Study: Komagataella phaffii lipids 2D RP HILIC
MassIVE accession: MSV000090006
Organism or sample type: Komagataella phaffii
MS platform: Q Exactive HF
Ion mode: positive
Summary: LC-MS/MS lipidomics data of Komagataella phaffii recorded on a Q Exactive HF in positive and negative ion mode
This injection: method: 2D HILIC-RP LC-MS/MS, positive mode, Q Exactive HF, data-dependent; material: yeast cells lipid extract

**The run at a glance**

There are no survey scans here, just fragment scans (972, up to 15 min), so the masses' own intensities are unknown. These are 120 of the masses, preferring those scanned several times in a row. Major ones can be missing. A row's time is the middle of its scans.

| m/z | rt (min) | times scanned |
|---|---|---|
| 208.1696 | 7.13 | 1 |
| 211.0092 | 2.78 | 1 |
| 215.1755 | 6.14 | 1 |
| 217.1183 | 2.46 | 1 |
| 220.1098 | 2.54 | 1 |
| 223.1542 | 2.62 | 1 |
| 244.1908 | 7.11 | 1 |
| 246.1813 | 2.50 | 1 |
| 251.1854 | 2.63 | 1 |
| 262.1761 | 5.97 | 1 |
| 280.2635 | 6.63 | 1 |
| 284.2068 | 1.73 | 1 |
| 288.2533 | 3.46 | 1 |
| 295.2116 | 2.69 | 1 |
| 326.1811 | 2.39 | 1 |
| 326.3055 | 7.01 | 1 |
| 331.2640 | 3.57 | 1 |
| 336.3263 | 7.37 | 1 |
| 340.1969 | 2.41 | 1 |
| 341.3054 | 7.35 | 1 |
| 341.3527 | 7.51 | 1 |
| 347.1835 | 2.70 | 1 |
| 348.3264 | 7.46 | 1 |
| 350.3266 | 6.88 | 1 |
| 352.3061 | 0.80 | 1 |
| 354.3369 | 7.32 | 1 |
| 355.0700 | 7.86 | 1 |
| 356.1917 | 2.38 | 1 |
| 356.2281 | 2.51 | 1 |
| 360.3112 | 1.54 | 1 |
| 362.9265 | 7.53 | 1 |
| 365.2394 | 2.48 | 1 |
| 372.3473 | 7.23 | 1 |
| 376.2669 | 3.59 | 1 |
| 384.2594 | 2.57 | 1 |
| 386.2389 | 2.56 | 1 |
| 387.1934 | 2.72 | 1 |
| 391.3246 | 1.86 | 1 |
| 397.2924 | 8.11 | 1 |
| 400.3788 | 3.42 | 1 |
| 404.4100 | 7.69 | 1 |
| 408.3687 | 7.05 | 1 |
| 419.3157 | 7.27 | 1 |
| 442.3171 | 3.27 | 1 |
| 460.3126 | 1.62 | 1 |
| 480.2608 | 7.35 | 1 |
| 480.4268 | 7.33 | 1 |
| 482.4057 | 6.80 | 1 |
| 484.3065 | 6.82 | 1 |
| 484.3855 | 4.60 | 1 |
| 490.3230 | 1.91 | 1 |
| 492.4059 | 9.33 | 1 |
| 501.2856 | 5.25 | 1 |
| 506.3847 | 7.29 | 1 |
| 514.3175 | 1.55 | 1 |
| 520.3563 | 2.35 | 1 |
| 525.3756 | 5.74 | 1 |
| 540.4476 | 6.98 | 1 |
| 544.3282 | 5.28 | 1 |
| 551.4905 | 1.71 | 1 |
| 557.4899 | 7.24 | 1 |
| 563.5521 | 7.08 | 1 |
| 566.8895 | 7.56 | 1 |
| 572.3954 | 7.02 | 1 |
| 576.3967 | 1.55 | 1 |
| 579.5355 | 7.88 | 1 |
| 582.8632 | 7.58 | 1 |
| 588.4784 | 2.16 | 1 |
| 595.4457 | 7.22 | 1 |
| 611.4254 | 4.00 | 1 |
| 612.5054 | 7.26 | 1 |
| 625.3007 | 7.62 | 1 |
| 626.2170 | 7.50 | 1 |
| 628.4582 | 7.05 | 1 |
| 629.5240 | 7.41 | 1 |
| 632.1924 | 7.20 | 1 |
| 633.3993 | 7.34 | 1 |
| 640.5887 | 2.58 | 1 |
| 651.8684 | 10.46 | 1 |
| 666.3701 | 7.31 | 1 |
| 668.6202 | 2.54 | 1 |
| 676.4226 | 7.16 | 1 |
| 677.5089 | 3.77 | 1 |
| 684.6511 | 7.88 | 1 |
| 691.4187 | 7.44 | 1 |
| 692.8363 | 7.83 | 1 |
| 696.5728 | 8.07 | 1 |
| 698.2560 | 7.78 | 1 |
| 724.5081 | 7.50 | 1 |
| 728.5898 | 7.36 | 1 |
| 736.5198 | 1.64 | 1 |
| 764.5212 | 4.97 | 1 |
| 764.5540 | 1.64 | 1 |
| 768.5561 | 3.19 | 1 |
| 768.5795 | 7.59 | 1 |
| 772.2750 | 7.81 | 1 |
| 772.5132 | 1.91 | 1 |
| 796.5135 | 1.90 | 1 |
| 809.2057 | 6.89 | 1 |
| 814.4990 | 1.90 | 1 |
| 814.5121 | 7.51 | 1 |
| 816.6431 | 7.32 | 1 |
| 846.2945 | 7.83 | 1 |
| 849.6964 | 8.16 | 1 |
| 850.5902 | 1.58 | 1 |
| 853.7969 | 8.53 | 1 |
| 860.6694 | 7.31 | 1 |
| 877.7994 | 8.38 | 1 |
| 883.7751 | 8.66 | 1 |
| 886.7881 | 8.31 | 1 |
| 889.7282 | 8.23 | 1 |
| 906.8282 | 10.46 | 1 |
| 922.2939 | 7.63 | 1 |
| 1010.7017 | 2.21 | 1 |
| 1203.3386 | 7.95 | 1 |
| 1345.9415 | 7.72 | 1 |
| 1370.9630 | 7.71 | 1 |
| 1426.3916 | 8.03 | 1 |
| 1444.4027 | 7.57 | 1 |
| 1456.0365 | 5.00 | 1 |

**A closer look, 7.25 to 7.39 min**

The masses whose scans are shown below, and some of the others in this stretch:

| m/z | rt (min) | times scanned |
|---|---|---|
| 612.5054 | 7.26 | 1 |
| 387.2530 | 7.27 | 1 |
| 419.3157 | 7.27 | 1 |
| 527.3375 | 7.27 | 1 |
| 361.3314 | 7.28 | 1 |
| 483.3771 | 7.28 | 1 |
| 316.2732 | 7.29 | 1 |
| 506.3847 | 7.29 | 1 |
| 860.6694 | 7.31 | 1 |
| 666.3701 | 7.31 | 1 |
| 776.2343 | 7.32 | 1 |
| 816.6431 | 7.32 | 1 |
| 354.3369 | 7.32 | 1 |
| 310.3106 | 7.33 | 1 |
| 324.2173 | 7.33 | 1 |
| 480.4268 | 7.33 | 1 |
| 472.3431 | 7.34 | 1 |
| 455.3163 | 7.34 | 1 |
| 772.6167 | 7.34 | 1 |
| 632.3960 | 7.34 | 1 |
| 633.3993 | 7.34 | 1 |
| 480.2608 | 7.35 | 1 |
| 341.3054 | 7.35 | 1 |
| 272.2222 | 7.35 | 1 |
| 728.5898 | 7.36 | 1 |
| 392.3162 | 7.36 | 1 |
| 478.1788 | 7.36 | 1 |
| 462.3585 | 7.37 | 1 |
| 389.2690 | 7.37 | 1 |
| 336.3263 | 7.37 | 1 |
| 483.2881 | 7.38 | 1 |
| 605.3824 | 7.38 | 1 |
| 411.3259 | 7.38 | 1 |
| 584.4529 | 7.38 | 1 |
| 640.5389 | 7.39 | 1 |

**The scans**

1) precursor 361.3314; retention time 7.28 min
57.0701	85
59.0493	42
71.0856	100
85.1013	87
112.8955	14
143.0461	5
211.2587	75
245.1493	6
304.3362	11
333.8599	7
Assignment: C21H45O4+; most likely C21H44O4 as [M+H]+. No structure assigned. Estimated probability 0.95. Class: Organooxygen compounds.
Fragment ions: 57.0701 C4H9+; 59.0493 C3H7O+; 71.0856 C5H11+; 85.1013 C6H13+
Chance of each structure for C21H44O4 [M+H]+: 1-[1-(1-dodecoxypropan-2-yloxy)propan-2-yloxy]propan-2-ol, CCCCCCCCCCCCOCC(C)OCC(C)OCC(C)O (0.52); 2-[2-(2-dodecoxypropoxy)propoxy]propan-1-ol, CCCCCCCCCCCCOC(C)COC(C)COC(C)CO (0.08); not listed (0.40)

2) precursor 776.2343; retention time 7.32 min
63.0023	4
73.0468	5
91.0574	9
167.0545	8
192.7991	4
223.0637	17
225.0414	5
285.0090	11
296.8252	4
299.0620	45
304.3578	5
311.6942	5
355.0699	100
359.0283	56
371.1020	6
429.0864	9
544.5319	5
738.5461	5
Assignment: Reads as siloxane background ion. Estimated probability 0.95.

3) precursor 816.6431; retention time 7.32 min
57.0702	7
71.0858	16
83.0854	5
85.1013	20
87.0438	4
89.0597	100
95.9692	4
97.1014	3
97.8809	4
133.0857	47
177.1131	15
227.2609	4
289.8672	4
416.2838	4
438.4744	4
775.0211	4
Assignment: C42H90NO13+; most likely C42H86O13 as [M+NH4]+. No structure assigned. Estimated probability 0.95. Class: Organooxygen compounds.
Fragment ions: 57.0702 C4H9+; 71.0858 C5H11+; 83.0854 C6H11+; 85.1013 C6H13+; 87.0438 C4H7O2+; 89.0597 C4H9O2+; 133.0857 C6H13O3+; 177.1131 C8H17O4+
Chance of each structure for C42H86O13 [M+NH4]+: CCCCCCCCCCCCCCCCCCOCCOCCOCCOCCOCCOCCOCCOCCOCCOCCOCCOCCO (0.49); not listed (0.51)

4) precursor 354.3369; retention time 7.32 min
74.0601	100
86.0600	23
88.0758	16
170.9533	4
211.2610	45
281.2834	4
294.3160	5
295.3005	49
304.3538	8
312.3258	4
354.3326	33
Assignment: C22H44NO2+; most likely C22H43NO2 as [M+H]+. No structure assigned. Estimated probability 0.85.
Fragment ions: 74.0601 C3H8NO+; 86.0600 C4H8NO+; 88.0758 C4H10NO+; 281.2834 C19H37O+ loss of C3H7NO; 294.3160 C20H40N+ loss of C2H4O2; 295.3005 C20H39O+ loss of C2H5NO; 312.3258 C20H42NO+ loss of C2H2O

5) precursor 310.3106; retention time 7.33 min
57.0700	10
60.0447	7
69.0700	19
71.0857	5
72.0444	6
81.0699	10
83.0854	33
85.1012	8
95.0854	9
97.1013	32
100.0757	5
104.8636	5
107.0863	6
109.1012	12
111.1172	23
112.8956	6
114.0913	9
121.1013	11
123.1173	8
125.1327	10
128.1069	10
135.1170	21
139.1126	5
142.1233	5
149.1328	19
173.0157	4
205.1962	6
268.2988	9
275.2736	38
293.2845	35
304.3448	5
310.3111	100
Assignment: C20H40NO+; most likely C20H39NO as [M+H]+. No structure assigned. Estimated probability 0.81.
Fragment ions: 57.0700 C4H9+; 60.0447 C2H6NO+; 69.0700 C5H9+; 71.0857 C5H11+; 72.0444 C3H6NO+; 81.0699 C6H9+; 83.0854 C6H11+; 85.1012 C6H13+; 95.0854 C7H11+; 97.1013 C7H13+; 100.0757 C5H10NO+; 107.0863 C8H11+; 109.1012 C8H13+; 111.1172 C8H15+ loss of C12H25NO; 114.0913 C6H12NO+ loss of C14H28; 121.1013 C9H13+; 123.1173 C9H15+ loss of C11H25NO; 125.1327 C9H17+ loss of C11H23NO; 128.1069 C7H14NO+ loss of C13H26; 135.1170 C10H15+; 139.1126 C9H15O+ loss of C11H25N; 142.1233 C8H16NO+ loss of C12H24; 149.1328 C11H17+; 268.2988 C18H38N+ loss of C2H2O; 275.2736 C20H35+ loss of H2O + NH3; 293.2845 C20H37O+ loss of NH3; 310.3111 C20H40NO+ (precursor)

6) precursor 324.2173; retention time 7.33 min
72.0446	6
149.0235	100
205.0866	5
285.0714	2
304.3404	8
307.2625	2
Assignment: The ion is C18H30NO4+. Estimated probability 1.00. Class: Benzene and substituted derivatives.
Fragment ions: 149.0235 C8H5O3+
Chance of each structure for C18H26O4 [M+NH4]+: Dipentyl phthalate, CCCCCOC(=O)c1ccccc1C(=O)OCCCCC (0.10); not listed (0.90)

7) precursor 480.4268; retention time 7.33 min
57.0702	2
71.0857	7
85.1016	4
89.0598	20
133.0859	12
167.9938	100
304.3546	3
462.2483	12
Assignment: Best ion formula, uncertain: C26H58NO6+.

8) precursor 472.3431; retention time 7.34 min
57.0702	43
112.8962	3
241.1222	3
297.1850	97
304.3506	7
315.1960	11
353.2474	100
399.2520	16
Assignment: C29H46NO4+; most likely C29H42O4 as [M+NH4]+. No structure assigned. Estimated probability 0.86.
Fragment ions: 57.0702 C4H9+; 297.1850 C20H25O2+ loss of C9H21NO2; 315.1960 C20H27O3+ loss of C9H19NO; 353.2474 C24H33O2+ loss of C5H13NO2; 399.2520 C25H35O4+ loss of C4H11N

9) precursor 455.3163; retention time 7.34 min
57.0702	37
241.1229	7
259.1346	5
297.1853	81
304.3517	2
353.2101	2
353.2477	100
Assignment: Elutes with scan 8, and together they fit one molecule, C29H42O4, as [M+NH4]+ there and [M+H]+ here. The ion is then C29H43O4+.
Fragment ions: 57.0702 C4H9+; 241.1229 C16H17O2+; 297.1853 C20H25O2+ loss of C9H18O2; 353.2477 C24H33O2+ loss of C5H10O2

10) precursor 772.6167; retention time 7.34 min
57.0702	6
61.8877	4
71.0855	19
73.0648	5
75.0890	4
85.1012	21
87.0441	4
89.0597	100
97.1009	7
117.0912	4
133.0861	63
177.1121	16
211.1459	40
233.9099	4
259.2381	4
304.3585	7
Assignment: Tentatively CCCCCCCCCCCCCCCCCCOCCOCCOCCOCCOCCOCCOCCOCCOCCOCCOCCO or a related isomer (C40H82O12, [M+NH4]+). Estimated probability 0.56. Class: Organooxygen compounds.
Fragment ions: 57.0702 C4H9+; 71.0855 C5H11+; 73.0648 C4H9O+; 85.1012 C6H13+; 89.0597 C4H9O2+; 97.1009 C7H13+; 117.0912 C6H13O2+; 133.0861 C6H13O3+; 177.1121 C8H17O4+

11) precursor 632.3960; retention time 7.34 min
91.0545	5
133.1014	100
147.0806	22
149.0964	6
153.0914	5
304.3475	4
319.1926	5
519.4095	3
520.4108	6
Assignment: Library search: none. Formula candidates: C39H54NO6+ 0.47; C36H58NO6S+ 0.09. Low-mass fragments fit 149.0964 C10H13O+, 133.1014 C10H13+.

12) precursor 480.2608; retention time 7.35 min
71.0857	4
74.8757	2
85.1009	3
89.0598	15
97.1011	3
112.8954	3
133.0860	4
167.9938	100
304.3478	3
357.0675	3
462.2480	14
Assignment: Best ion formula, uncertain: C25H38NO8+. This spectrum alone may not be enough to confirm it. Estimated probability 0.75.
Fragment ions: 71.0857 C5H11+; 89.0598 C4H9O2+; 462.2480 C25H36NO7+ loss of H2O

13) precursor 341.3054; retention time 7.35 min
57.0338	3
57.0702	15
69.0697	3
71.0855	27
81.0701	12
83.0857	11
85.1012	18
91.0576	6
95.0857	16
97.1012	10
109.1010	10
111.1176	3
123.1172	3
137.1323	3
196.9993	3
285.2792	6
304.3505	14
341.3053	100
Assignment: The ion is C21H41O3+. Estimated probability 1.00. Class: Glycerolipids.
Fragment ions: 57.0338 C3H5O+; 57.0702 C4H9+; 69.0697 C5H9+; 71.0855 C5H11+; 81.0701 C6H9+; 83.0857 C6H11+; 85.1012 C6H13+; 95.0857 C7H11+; 97.1012 C7H13+; 109.1010 C8H13+; 111.1176 C8H15+; 123.1172 C9H15+; 137.1323 C10H17+; 285.2792 C18H37O2+ loss of C3H4O; 341.3053 C21H41O3+ (precursor)

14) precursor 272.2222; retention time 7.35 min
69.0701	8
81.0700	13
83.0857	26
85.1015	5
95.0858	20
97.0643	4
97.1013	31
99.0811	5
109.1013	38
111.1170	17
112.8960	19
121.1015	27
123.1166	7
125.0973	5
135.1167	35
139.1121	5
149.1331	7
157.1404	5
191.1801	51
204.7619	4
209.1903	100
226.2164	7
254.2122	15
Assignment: The ion is C15H30NO3+. Estimated probability 1.00.
Fragment ions: 69.0701 C5H9+; 81.0700 C6H9+ loss of C9H21NO3; 83.0857 C6H11+ loss of C9H19NO3; 85.1015 C6H13+ loss of C9H17NO3; 95.0858 C7H11+ loss of C8H19NO3; 97.1013 C7H13+ loss of C8H17NO3; 99.0811 C6H11O+ loss of C9H19NO2; 109.1013 C8H13+ loss of C7H17NO3; 111.1170 C8H15+ loss of C7H15NO3; 121.1015 C9H13+; 123.1166 C9H15+ loss of C6H15NO3; 135.1167 C10H15+; 139.1121 C9H15O+ loss of C6H15NO2; 149.1331 C11H17+; 191.1801 C14H23+; 209.1903 C14H25O+ loss of CH5NO2; 226.2164 C14H28NO+ loss of CH2O2; 254.2122 C15H28NO2+ loss of H2O

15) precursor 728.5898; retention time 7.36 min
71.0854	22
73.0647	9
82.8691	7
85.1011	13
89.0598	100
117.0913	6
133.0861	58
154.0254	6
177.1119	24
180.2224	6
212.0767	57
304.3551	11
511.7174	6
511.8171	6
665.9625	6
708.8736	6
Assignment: The ion is C38H82NO11+. Estimated probability 0.99. Class: Organooxygen compounds.
Fragment ions: 71.0854 C5H11+; 73.0647 C4H9O+; 85.1011 C6H13+; 117.0913 C6H13O2+; 212.0767 C6H14NO7+

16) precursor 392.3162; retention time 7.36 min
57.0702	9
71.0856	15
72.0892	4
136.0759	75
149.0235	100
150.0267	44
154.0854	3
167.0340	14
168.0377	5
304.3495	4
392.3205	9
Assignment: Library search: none. No formula scored well. Low-mass fragments fit 136.0759 C8H10NO+, 71.0856 C5H11+, 57.0702 C4H9+.

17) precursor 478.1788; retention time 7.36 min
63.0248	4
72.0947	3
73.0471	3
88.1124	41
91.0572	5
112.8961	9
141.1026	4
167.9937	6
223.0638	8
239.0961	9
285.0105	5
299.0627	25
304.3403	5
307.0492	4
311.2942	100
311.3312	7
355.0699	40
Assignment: Reads as nickel adduct ion (NiC16H38NO11+). Estimated probability 0.93.

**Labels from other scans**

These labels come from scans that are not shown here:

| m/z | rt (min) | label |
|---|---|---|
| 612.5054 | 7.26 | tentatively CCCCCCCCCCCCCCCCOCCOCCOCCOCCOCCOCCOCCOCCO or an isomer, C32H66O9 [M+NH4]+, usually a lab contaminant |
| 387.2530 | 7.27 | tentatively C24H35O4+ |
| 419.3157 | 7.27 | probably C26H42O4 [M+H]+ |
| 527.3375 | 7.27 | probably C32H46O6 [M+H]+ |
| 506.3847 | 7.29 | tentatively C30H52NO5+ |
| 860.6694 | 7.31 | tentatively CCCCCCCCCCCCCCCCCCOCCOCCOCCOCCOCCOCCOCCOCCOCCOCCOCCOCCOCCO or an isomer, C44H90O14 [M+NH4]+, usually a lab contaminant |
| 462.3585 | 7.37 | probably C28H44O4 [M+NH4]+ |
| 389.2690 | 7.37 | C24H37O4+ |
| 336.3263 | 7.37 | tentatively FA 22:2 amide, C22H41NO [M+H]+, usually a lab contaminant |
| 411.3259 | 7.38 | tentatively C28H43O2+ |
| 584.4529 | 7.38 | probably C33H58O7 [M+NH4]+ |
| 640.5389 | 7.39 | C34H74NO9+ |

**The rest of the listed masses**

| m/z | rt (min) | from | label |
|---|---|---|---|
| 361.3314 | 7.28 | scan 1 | probably C21H44O4 [M+H]+ |
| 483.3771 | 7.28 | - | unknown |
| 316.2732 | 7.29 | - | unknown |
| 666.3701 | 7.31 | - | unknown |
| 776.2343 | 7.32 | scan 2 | probably a siloxane background ion |
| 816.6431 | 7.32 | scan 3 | probably C42H86O13 [M+NH4]+ |
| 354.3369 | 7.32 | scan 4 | probably C22H43NO2 [M+H]+ |
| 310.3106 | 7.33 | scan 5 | probably C20H39NO [M+H]+ |
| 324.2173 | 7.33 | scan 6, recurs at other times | C18H30NO4+ (perhaps background, or a peak's tail) |
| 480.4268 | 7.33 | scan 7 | tentatively C26H58NO6+ |
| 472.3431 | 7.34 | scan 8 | probably C29H42O4 [M+NH4]+ |
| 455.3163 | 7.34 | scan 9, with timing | probably [M+H]+ of the molecule that gives 472.3431 (C29H42O4) |
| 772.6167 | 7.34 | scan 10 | tentatively CCCCCCCCCCCCCCCCCCOCCOCCOCCOCCOCCOCCOCCOCCOCCOCCOCCO or an isomer, C40H82O12 [M+NH4]+, usually a lab contaminant |
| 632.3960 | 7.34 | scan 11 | unknown |
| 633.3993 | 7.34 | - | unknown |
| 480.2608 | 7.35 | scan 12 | tentatively C25H38NO8+ |
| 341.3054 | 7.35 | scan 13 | C21H41O3+ |
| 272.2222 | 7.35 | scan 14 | C15H30NO3+ |
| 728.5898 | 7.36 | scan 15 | C38H82NO11+ |
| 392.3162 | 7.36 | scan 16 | unknown |
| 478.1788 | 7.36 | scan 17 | probably a nickel adduct ion |
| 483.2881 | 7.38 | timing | probably [M+K]+ of the molecule that gives 462.3585 (C28H44O4) |
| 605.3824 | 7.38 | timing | probably [M+K]+ of the molecule that gives 584.4529 (C33H58O7) |

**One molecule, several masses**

- At 7.34 min, 2 masses probably come from one molecule, C29H42O4: 472.3431 [M+NH4]+ and 455.3163 [M+H]+.
- At 7.37 min, 2 masses probably come from one molecule, C28H44O4: 462.3585 [M+NH4]+ and 483.2881 [M+K]+.
- At 7.38 min, 2 masses probably come from one molecule, C33H58O7: 584.4529 [M+NH4]+ and 605.3824 [M+K]+.